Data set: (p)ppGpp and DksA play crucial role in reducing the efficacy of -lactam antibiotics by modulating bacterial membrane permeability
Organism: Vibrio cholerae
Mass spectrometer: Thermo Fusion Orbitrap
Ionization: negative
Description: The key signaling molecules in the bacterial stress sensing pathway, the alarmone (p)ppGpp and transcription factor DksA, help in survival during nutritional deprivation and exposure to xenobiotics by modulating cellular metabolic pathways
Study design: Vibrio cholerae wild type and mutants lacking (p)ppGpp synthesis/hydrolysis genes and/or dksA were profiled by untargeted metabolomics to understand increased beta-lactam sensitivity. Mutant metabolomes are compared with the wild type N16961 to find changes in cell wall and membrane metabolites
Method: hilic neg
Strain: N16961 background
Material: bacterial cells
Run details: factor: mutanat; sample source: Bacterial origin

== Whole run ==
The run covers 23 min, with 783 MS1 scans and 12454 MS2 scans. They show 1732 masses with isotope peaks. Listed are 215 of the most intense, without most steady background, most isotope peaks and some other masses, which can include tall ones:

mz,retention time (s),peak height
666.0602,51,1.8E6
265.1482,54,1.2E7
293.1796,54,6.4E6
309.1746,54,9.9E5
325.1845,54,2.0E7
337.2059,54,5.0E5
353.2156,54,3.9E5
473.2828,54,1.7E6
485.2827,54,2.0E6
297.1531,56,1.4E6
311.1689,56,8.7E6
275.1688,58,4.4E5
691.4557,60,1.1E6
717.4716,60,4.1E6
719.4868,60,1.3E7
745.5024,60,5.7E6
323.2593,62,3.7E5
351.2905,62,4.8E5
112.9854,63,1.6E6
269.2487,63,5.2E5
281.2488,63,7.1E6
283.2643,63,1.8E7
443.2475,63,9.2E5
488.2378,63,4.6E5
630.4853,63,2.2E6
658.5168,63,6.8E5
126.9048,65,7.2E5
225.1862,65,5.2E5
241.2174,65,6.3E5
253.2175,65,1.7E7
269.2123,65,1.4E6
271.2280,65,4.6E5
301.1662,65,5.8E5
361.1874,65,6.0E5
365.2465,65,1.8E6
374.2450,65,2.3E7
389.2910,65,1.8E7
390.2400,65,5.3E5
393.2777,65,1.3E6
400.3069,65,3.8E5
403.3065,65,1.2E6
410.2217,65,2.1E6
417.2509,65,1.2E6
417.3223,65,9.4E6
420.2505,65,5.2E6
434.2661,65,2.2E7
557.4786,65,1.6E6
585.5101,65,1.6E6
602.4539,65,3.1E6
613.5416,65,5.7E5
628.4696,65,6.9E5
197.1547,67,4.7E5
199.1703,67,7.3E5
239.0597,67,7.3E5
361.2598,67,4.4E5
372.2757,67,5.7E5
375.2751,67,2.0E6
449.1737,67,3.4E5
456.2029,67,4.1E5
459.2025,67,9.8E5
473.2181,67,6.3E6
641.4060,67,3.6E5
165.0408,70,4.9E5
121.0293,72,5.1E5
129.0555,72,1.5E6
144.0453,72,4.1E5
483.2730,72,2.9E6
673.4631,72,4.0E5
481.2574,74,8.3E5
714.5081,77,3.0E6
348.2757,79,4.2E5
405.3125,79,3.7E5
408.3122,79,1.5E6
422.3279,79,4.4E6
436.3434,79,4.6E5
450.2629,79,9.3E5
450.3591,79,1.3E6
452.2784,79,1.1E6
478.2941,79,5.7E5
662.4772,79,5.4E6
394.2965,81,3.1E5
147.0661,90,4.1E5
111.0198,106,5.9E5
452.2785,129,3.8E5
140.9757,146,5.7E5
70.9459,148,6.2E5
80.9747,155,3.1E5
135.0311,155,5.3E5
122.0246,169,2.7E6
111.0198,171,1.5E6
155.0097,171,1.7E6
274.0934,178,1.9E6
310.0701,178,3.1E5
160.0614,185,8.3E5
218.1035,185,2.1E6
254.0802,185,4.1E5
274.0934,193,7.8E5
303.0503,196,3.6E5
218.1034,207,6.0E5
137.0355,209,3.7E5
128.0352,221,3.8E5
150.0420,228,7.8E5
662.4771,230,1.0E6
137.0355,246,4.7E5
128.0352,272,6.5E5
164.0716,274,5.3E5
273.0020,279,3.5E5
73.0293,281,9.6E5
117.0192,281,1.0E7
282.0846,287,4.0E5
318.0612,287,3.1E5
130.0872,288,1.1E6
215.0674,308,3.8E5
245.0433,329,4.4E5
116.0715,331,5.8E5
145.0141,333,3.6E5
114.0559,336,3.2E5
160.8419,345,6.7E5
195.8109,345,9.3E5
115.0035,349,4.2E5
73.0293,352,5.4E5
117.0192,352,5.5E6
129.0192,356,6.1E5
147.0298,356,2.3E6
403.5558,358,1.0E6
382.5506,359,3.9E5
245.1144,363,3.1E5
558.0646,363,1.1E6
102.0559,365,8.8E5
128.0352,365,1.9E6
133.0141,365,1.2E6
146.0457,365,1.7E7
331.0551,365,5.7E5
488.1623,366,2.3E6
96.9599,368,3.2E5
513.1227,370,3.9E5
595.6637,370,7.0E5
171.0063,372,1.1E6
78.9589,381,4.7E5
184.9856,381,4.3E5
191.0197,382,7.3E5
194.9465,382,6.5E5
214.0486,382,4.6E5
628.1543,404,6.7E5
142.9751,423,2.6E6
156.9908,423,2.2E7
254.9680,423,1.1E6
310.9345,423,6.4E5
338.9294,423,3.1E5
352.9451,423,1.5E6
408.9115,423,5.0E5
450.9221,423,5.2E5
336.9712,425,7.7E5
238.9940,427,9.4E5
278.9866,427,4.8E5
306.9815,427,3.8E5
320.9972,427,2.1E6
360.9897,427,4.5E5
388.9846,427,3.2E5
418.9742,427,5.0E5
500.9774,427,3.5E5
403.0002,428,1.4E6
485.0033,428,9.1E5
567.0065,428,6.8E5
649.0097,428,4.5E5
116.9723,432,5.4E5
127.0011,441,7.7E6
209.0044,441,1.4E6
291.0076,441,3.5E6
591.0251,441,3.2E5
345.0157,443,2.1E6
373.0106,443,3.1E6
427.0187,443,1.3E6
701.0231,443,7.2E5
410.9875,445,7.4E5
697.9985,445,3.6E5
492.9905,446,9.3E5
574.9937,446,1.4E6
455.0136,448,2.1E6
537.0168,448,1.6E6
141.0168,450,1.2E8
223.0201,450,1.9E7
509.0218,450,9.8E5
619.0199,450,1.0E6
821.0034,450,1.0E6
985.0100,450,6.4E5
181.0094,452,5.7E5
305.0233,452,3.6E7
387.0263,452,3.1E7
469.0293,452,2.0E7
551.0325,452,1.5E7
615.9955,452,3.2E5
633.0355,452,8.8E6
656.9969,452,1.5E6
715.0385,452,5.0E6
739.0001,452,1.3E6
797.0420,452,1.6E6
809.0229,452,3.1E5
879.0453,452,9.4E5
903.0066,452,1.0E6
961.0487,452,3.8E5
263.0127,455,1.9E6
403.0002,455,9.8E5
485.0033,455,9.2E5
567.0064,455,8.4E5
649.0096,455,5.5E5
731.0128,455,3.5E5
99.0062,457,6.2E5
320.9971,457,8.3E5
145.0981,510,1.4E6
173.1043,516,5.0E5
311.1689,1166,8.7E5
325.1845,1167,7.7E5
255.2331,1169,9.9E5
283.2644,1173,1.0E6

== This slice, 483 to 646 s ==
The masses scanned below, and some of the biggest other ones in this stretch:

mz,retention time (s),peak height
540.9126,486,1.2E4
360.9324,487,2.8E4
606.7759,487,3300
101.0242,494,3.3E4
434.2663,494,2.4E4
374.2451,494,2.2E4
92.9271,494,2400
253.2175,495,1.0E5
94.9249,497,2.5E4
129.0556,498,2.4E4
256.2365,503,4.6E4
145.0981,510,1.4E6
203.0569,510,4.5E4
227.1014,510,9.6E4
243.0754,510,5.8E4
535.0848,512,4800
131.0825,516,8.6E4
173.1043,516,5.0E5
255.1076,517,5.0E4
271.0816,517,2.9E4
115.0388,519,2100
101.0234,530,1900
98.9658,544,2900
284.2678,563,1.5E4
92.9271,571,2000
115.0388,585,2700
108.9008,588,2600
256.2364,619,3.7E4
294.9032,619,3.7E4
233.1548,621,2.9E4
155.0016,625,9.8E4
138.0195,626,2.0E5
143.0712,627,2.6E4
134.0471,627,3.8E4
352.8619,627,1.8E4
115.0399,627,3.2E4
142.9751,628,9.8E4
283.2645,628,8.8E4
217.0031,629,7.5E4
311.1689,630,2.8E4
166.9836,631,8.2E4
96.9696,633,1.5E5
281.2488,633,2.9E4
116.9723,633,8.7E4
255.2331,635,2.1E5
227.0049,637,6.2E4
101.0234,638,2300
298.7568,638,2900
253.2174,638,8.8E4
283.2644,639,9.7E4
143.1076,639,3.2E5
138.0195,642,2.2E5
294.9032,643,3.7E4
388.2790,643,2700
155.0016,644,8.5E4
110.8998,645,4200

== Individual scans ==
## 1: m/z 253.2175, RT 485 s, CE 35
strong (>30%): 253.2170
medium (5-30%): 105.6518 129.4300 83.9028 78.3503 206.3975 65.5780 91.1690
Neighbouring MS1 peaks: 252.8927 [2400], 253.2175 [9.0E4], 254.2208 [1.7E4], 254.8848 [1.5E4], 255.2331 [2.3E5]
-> Ion formula probably C16H29O2-. A better scan would help confirm this.

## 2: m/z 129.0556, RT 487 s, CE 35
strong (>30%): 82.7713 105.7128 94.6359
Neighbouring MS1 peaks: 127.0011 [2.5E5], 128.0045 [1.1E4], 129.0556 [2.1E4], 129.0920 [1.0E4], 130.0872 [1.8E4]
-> Composition C6H9O3-; not identified further. A better scan would help confirm this. Much of the strong signal is not assigned to this ion.

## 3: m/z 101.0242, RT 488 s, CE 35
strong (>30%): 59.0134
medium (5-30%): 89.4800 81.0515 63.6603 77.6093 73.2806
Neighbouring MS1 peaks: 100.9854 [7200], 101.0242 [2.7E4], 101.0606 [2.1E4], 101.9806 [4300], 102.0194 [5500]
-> Ion C4H5O3-, likely [M-H]- of C4H6O3; structure open. A better scan would help confirm this. Estimated probability 0.77. The spectrum may be mixed.
Assigned peaks:
  59.0134 C2H3O2- loss of C2H2O
Chance of each structure for C4H6O3 [M-H]-:
  Acetic anhydride, CC(=O)OC(C)=O, p=20%
  not listed, p=80%

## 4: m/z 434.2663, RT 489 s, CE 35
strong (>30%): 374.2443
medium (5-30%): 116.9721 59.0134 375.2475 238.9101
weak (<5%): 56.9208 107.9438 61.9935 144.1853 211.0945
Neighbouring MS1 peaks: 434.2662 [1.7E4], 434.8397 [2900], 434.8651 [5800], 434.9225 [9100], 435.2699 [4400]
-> Mass differences fit C2H4O2 to 374.2443. Tentative formulas, best first: C23H36N3O5- 0.30. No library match. The spectrum may be mixed.

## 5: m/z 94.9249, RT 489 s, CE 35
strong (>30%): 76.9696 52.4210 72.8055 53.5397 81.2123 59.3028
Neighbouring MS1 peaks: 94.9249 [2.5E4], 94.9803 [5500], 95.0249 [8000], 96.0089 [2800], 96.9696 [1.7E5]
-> Reads as inorganic or metal-containing ion. A better scan would help confirm this. Estimated probability 0.78.

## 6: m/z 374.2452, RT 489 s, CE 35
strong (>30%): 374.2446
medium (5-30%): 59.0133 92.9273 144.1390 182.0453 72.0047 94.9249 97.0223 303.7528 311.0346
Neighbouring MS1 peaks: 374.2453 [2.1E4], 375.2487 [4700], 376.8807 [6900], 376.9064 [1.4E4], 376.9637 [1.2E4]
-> Ion formula probably C21H32N3O3-. This ion alone may not settle the call.

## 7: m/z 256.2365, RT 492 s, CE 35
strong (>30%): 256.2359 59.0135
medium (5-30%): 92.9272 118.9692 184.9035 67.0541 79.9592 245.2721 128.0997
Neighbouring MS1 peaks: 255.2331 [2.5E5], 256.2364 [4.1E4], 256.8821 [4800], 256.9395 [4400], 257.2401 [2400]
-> Composition C16H31O2-; not identified further. The selected precursor is its M+1 isotope peak.

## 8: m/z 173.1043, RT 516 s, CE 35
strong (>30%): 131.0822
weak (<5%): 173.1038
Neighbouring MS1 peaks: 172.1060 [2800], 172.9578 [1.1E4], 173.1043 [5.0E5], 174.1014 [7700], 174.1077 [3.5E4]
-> [M-H]- of C6H14N4O2: Arginine, NC(N)=NCCCC(N)C(=O)O. Estimated probability 0.92. Class: Carboxylic acids and derivatives.
Assigned peaks:
  173.1038 C6H13N4O2- (precursor)
  131.0822 C5H11N2O2- loss of CH2N2
Chance of each structure for C6H14N4O2 [M-H]-:
  Arginine, NC(N)=NCCCC(N)C(=O)O, p=92%
  not listed, p=8%

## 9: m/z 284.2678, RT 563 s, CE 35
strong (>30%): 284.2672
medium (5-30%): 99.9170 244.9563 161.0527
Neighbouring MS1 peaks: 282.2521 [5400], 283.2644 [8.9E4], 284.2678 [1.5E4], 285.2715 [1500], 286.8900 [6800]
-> Ion formula probably C18H35O2-. The selected precursor is its M+1 isotope peak.

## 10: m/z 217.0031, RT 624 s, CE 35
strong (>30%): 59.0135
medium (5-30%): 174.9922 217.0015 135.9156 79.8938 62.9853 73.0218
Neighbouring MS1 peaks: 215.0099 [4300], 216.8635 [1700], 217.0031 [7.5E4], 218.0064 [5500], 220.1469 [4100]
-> Mass differences fit C2H2O to 174.9922. Tentative formulas, best first: C4H11O6P2- 0.11. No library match.

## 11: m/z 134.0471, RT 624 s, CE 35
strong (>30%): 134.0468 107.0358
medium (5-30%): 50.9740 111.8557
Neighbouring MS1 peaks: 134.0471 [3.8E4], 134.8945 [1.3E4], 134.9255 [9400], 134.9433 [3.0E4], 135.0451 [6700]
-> Ion formula probably C5H4N5-.

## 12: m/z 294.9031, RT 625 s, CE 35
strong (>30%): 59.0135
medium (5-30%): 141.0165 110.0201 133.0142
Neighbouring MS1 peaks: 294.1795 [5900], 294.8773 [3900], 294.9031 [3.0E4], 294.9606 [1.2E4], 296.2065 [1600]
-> Reads as salt cluster ion (C4H6O8ClK2-). A better scan would help confirm this. Estimated probability 0.94.

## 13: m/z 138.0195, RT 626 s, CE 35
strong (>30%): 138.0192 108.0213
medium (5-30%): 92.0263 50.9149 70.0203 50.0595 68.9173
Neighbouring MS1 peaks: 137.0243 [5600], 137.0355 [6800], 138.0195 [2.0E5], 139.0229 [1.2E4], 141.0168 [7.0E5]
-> Tentatively 4-Nitrophenol, O=[N+]([O-])c1ccc(O)cc1 (C6H5NO3, [M-H]-).

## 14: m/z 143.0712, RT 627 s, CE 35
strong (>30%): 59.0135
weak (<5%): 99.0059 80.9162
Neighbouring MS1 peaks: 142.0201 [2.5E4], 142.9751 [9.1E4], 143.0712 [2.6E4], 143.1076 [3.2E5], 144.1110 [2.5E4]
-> Ion C7H11O3-, likely [M-H]- of C7H12O3; structure open. Estimated probability 0.70. The spectrum may be mixed.
Assigned peaks:
  59.0135 C2H3O2- loss of C5H8O

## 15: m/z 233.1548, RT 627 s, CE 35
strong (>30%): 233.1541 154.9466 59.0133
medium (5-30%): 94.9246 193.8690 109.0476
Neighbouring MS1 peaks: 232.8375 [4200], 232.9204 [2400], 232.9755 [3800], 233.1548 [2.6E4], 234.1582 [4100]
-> Ion formula probably C15H21O2-.

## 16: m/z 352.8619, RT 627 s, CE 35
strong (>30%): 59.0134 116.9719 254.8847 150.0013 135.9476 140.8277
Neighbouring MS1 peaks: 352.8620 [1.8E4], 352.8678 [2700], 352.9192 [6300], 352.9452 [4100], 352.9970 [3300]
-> Reads as inorganic or metal-containing ion. Estimated probability 0.65.

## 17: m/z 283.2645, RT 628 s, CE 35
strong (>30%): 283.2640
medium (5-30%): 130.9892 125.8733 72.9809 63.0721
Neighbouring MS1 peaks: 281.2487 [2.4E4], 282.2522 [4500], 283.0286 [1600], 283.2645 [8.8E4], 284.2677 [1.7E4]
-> Ion formula probably C18H35O2-.

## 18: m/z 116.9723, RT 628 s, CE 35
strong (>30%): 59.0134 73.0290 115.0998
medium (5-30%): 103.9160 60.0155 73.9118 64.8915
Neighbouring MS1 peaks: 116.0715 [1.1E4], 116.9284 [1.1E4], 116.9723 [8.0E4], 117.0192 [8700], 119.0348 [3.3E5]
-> Formula: undetermined. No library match.

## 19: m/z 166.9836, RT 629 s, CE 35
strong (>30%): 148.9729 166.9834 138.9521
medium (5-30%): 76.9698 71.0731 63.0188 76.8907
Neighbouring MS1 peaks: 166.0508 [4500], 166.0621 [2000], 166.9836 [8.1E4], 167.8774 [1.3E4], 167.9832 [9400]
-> Reads as inorganic or metal-containing ion. Estimated probability 0.80.

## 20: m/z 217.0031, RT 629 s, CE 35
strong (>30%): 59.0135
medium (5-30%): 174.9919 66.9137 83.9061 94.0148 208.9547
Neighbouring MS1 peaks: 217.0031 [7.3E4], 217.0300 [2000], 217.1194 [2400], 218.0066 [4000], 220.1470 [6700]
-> Mass differences fit C2H2O to 174.9919. Formula: undetermined. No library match.

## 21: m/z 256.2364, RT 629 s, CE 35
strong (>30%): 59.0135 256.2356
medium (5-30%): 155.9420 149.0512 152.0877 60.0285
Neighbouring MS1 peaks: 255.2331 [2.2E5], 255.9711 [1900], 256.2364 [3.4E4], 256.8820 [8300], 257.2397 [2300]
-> Ion C16H31O2-, likely [M-H]- of C16H32O2; structure open. Estimated probability 0.88. Class: Fatty Acyls. The selected precursor is its M+1 isotope peak.

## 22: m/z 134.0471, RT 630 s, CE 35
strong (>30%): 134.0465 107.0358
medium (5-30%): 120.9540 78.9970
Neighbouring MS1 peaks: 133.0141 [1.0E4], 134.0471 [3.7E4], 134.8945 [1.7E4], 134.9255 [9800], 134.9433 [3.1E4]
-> Composition C5H4N5-; not identified further. A better scan would help confirm this.

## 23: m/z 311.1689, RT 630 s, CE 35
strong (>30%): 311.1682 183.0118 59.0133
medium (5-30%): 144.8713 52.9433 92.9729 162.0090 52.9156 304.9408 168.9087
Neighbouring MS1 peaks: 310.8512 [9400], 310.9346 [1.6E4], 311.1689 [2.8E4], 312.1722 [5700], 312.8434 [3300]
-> Ion formula probably C17H27O3S-. A better scan would help confirm this.

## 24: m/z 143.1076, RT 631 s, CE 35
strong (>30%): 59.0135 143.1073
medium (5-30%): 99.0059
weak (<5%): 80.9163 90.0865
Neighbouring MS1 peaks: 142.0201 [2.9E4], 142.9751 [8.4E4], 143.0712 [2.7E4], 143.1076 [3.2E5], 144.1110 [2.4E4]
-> Ion C8H15O2-, likely [M-H]- of C8H16O2; structure open. Estimated probability 0.79.
Assigned peaks:
  143.1073 C8H15O2- (precursor)
  59.0135 C2H3O2- loss of C6H12
Chance of each structure for C8H16O2 [M-H]-:
  octanoate, CCCCCCCC(=O)O, p=33%
  Hexyl acetate, CCCCCCOC(C)=O, p=4%
  not listed, p=63%

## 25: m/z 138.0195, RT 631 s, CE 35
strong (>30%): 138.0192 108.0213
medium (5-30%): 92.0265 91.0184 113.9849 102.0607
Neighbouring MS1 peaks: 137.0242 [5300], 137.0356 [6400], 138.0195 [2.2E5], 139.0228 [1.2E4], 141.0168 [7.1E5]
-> Ion C6H4NO3-, likely [M-H]- of C6H5NO3; structure open.

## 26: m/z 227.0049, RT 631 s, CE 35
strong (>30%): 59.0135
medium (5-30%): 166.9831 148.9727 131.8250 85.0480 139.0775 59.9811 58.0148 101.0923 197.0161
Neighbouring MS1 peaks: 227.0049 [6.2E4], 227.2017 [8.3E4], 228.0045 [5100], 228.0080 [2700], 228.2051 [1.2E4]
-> Formula: undetermined. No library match. The spectrum may be mixed.

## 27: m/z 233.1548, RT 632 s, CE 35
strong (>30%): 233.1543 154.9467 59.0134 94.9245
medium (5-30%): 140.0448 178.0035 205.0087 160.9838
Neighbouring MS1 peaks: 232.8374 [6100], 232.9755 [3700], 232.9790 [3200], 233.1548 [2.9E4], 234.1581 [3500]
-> Ion formula probably C15H21O2-. A better scan would help confirm this. Much of the strong signal is not assigned to this ion.

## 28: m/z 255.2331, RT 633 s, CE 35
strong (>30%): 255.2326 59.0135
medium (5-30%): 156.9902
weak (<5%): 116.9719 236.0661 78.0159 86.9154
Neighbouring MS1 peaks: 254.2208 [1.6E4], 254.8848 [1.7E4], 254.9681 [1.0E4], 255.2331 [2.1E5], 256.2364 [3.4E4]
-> Ion C16H31O2-, likely [M-H]- of C16H32O2; structure open. Estimated probability 0.79.
Assigned peaks:
  255.2326 C16H31O2- (precursor)
  59.0135 C2H3O2- loss of C14H28
Chance of each structure for C16H32O2 [M-H]-:
  Palmitic acid, CCCCCCCCCCCCCCCC(=O)O, p=35%
  Tetradecyl acetate, CCCCCCCCCCCCCCOC(C)=O, p=11%
  not listed, p=54%

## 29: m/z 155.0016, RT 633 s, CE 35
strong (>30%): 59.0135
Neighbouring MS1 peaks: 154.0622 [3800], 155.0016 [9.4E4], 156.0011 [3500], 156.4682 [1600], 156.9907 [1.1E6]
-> Ion formula probably C3H7O5S-. This spectrum alone may not be enough to confirm it. Estimated probability 0.78.
Assigned peaks:
  59.0135 C2H3O2- loss of CH4O3S
Chance of each structure for C3H8O5S [M-H]-:
  LLQ, O=S(=O)(O)CC(O)CO, p=45%
  2,2-dihydroxypropane-1-sulfonic acid, CC(O)(O)CS(=O)(=O)O, p=3%
  not listed, p=52%

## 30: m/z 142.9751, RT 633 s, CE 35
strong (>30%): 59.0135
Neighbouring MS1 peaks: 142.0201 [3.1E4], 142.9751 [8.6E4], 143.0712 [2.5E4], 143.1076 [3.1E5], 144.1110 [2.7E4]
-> Ion formula probably C2H4ClO5-. This ion alone may not settle the call. Estimated probability 0.62. The spectrum may be mixed.

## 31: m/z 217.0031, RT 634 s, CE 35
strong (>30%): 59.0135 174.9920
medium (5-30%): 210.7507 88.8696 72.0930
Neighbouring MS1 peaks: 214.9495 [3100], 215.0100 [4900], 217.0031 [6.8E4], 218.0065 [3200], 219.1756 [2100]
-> Mass differences fit C2H2O to 174.9920. Tentative formulas, best first: C4H11O6P2- 0.16. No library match.

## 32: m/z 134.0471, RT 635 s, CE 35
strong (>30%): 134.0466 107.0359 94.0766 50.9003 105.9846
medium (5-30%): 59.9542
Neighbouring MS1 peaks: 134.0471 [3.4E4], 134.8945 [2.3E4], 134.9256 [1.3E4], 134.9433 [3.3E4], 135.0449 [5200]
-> Composition C5H4N5-; not identified further. A better scan would help confirm this.

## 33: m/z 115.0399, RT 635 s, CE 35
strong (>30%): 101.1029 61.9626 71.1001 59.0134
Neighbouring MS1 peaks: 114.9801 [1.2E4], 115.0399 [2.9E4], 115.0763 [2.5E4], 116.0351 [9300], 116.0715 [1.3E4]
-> Composition C5H7O3-; not identified further. A better scan would help confirm this. Much of the strong signal is not assigned to this ion. The spectrum may be mixed.

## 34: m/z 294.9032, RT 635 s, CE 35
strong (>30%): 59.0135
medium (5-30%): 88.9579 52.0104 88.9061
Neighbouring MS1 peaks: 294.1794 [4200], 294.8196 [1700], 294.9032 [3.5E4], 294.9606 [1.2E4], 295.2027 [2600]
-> Reads as salt cluster ion (C4H6O8ClK2-). A better scan would help confirm this. Estimated probability 0.95.

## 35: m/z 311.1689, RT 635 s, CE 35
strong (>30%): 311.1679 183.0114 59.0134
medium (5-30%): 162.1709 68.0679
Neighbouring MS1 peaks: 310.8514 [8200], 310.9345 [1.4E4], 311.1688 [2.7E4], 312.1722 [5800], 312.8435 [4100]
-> Ion C17H27O3S-, likely [M-H]- of C17H28O3S; structure open. Estimated probability 0.89. Class: Benzene and substituted derivatives. A better scan would help confirm this.
Assigned peaks:
  311.1679 C17H27O3S- (precursor)
  183.0114 C8H7O3S- loss of C9H20
  59.0134 C2H3O2-
Chance of each structure for C17H28O3S [M-H]-:
  4-undecan-3-ylbenzenesulfonic acid, CCCCCCCCC(CC)c1ccc(S(=O)(=O)O)cc1, p=5%
  C11-LAS, CCCCCCC(CCCC)c1ccc(S(=O)(=O)O)cc1, p=5%
  4-undecan-4-ylbenzenesulfonic acid, CCCCCCCC(CCC)c1ccc(S(=O)(=O)O)cc1 (in silico), p=3%
  4-undecylbenzenesulfonic acid, CCCCCCCCCCCc1ccc(S(=O)(=O)O)cc1, p=3%
  not listed, p=84%

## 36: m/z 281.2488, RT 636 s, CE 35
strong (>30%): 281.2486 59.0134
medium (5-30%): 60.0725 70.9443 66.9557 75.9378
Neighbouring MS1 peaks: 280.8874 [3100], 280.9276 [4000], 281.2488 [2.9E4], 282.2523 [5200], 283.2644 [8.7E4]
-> Ion formula probably C18H33O2-.

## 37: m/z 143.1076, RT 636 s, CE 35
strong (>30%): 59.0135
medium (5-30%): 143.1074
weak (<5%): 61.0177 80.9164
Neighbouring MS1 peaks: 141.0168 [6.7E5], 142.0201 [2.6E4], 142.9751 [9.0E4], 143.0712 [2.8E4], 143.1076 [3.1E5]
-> Ion C8H15O2-, likely [M-H]- of C8H16O2; structure open. Estimated probability 0.85.
Assigned peaks:
  143.1074 C8H15O2- (precursor)
  59.0135 C2H3O2- loss of C6H12
Chance of each structure for C8H16O2 [M-H]-:
  octanoate, CCCCCCCC(=O)O, p=27%
  Hexyl acetate, CCCCCCOC(C)=O, p=6%
  not listed, p=67%

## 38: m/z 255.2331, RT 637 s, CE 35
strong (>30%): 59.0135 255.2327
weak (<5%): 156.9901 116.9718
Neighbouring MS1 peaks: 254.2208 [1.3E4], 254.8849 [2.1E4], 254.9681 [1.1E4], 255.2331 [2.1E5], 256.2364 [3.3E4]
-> Composition C16H31O2-; not identified further. A better scan would help confirm this. Estimated probability 0.98.
Assigned peaks:
  255.2327 C16H31O2- (precursor)
  59.0135 C2H3O2- loss of C14H28
Chance of each structure for C16H32O2 [M-H]-:
  Tetradecyl acetate, CCCCCCCCCCCCCCOC(C)=O, p=13%
  tetradecan-2-yl acetate, CCCCCCCCCCCCC(C)OC(C)=O, p=4%
  tetradecan-6-yl acetate, CCCCCCCCC(CCCCC)OC(C)=O, p=3%
  tetradecan-7-yl acetate, CCCCCCCC(CCCCCC)OC(C)=O, p=3%
  not listed, p=77%

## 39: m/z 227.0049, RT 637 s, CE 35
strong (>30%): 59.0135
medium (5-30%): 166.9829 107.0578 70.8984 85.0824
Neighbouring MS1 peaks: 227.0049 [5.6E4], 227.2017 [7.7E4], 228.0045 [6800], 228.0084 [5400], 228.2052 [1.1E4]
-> Tentative formulas, best first: C8H8N2O2PS- 0.19. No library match. The spectrum may be mixed.

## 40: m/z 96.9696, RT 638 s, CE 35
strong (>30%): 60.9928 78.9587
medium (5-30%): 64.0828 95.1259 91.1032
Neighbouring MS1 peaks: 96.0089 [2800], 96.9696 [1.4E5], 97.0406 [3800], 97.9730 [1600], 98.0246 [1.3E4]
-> Ion CH2ClO3-, likely [M-H]- of CH3ClO3; structure open. A better scan would help confirm this. Estimated probability 0.81.
Assigned peaks:
  78.9587 CClO2- loss of H2O
  60.9928 CHO3- loss of HCl
Chance of each structure:
  chloromethanetriol, OC(O)(O)Cl as [M-H]-, p=25%
  Carbonic acid, O=C(O)O as [M+Cl]-, p=4%
  not listed, p=71%

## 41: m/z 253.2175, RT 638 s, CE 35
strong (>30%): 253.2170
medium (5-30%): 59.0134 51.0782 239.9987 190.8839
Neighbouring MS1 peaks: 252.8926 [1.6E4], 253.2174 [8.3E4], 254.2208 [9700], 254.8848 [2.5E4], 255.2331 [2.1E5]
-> Composition C16H29O2-; not identified further. A better scan would help confirm this.

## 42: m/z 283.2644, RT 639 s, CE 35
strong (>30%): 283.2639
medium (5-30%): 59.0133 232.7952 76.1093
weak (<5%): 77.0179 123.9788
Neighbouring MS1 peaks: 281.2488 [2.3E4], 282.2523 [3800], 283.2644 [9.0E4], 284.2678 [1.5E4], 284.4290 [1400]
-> Ion C18H35O2-, likely [M-H]- of C18H36O2; structure open.

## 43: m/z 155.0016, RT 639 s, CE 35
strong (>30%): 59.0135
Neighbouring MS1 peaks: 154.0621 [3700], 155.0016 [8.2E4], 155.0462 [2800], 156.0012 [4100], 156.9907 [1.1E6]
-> Ion formula probably C3H7O5S-. This spectrum alone may not be enough to confirm it. Estimated probability 0.73.
Assigned peaks:
  59.0135 C2H3O2- loss of CH4O3S
Chance of each structure for C3H8O5S [M-H]-:
  LLQ, O=S(=O)(O)CC(O)CO, p=39%
  not listed, p=61%

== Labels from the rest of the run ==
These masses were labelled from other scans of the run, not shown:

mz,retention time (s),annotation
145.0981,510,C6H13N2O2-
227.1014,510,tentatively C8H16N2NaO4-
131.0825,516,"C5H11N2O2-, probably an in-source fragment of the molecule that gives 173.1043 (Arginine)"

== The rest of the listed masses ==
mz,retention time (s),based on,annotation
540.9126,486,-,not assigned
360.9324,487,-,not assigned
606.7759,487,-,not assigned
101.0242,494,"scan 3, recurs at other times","probably C4H6O3 [M-H]- (the spectrum may be mixed) (perhaps background, or a peak's tail)"
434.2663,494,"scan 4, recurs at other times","not assigned (perhaps background, or a peak's tail)"
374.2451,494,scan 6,tentatively C21H32N3O3-
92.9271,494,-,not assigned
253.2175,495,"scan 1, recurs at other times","tentatively C16H29O2- (perhaps background, or a peak's tail)"
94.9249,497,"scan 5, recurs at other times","probably an inorganic or metal-containing ion (perhaps background, or a peak's tail)"
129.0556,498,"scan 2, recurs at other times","probably C6H9O3- (the spectrum may be mixed) (perhaps background, or a peak's tail)"
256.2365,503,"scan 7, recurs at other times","perhaps an isotope peak of C16H31O2- (perhaps background, or a peak's tail)"
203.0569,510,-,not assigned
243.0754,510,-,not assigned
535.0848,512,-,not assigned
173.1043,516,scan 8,"Arginine, C6H14N4O2 [M-H]-"
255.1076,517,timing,probably [M-H+CH3COONa]- of the molecule that gives 173.1043 (Arginine)
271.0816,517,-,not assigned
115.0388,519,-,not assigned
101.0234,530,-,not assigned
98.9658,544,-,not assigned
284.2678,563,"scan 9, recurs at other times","perhaps an isotope peak of C18H35O2- (perhaps background, or a peak's tail)"
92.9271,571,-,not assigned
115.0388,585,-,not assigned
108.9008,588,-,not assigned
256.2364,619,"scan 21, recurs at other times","perhaps an isotope peak of C16H31O2- (perhaps background, or a peak's tail)"
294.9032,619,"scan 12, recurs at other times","probably a salt cluster ion (perhaps background, or a peak's tail)"
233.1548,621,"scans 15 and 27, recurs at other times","tentatively C15H21O2- (perhaps background, or a peak's tail)"
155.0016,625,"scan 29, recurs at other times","tentatively C3H7O5S- (perhaps background, or a peak's tail)"
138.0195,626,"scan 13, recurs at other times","tentatively 4-Nitrophenol, C6H5NO3 [M-H]-, usually a lab contaminant (perhaps background, or a peak's tail)"
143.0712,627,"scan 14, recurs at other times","probably C7H12O3 [M-H]- (the spectrum may be mixed) (perhaps background, or a peak's tail)"
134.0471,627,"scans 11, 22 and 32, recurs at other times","tentatively C5H4N5- (perhaps background, or a peak's tail)"
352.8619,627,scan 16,probably an inorganic or metal-containing ion
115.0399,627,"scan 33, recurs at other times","probably C5H7O3- (the spectrum may be mixed) (perhaps background, or a peak's tail)"
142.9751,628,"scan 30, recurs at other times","tentatively C2H4ClO5- (the spectrum may be mixed) (perhaps background, or a peak's tail)"
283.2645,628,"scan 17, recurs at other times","tentatively C18H35O2- (perhaps background, or a peak's tail)"
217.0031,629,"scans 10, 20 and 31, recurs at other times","not assigned (perhaps background, or a peak's tail)"
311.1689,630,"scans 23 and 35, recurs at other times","probably C17H28O3S [M-H]- (perhaps background, or a peak's tail)"
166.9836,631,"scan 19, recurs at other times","probably an inorganic or metal-containing ion (perhaps background, or a peak's tail)"
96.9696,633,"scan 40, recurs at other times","probably CH3ClO3 [M-H]- (perhaps background, or a peak's tail)"
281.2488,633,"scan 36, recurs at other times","tentatively C18H33O2- (perhaps background, or a peak's tail)"
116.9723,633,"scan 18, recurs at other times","not assigned (perhaps background, or a peak's tail)"
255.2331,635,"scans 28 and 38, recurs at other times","probably C16H32O2 [M-H]- (perhaps background, or a peak's tail)"
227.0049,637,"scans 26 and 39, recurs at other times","not assigned (perhaps background, or a peak's tail)"
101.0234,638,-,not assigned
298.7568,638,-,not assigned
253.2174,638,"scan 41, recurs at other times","probably C16H29O2- (perhaps background, or a peak's tail)"
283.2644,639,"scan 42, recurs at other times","probably C18H36O2 [M-H]- (perhaps background, or a peak's tail)"
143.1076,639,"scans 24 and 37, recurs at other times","probably C8H16O2 [M-H]- (perhaps background, or a peak's tail)"
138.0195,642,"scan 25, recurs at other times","probably C6H5NO3 [M-H]- (perhaps background, or a peak's tail)"
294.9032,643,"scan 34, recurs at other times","probably a salt cluster ion (perhaps background, or a peak's tail)"
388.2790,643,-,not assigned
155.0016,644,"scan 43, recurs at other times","tentatively C3H7O5S- (perhaps background, or a peak's tail)"
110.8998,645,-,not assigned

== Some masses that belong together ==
- At 516 s, 3 masses probably come from one molecule, Arginine (C6H14N4O2): 173.1043 [M-H]-, 255.1076 [M-H+CH3COONa]- and 131.0825 fragment.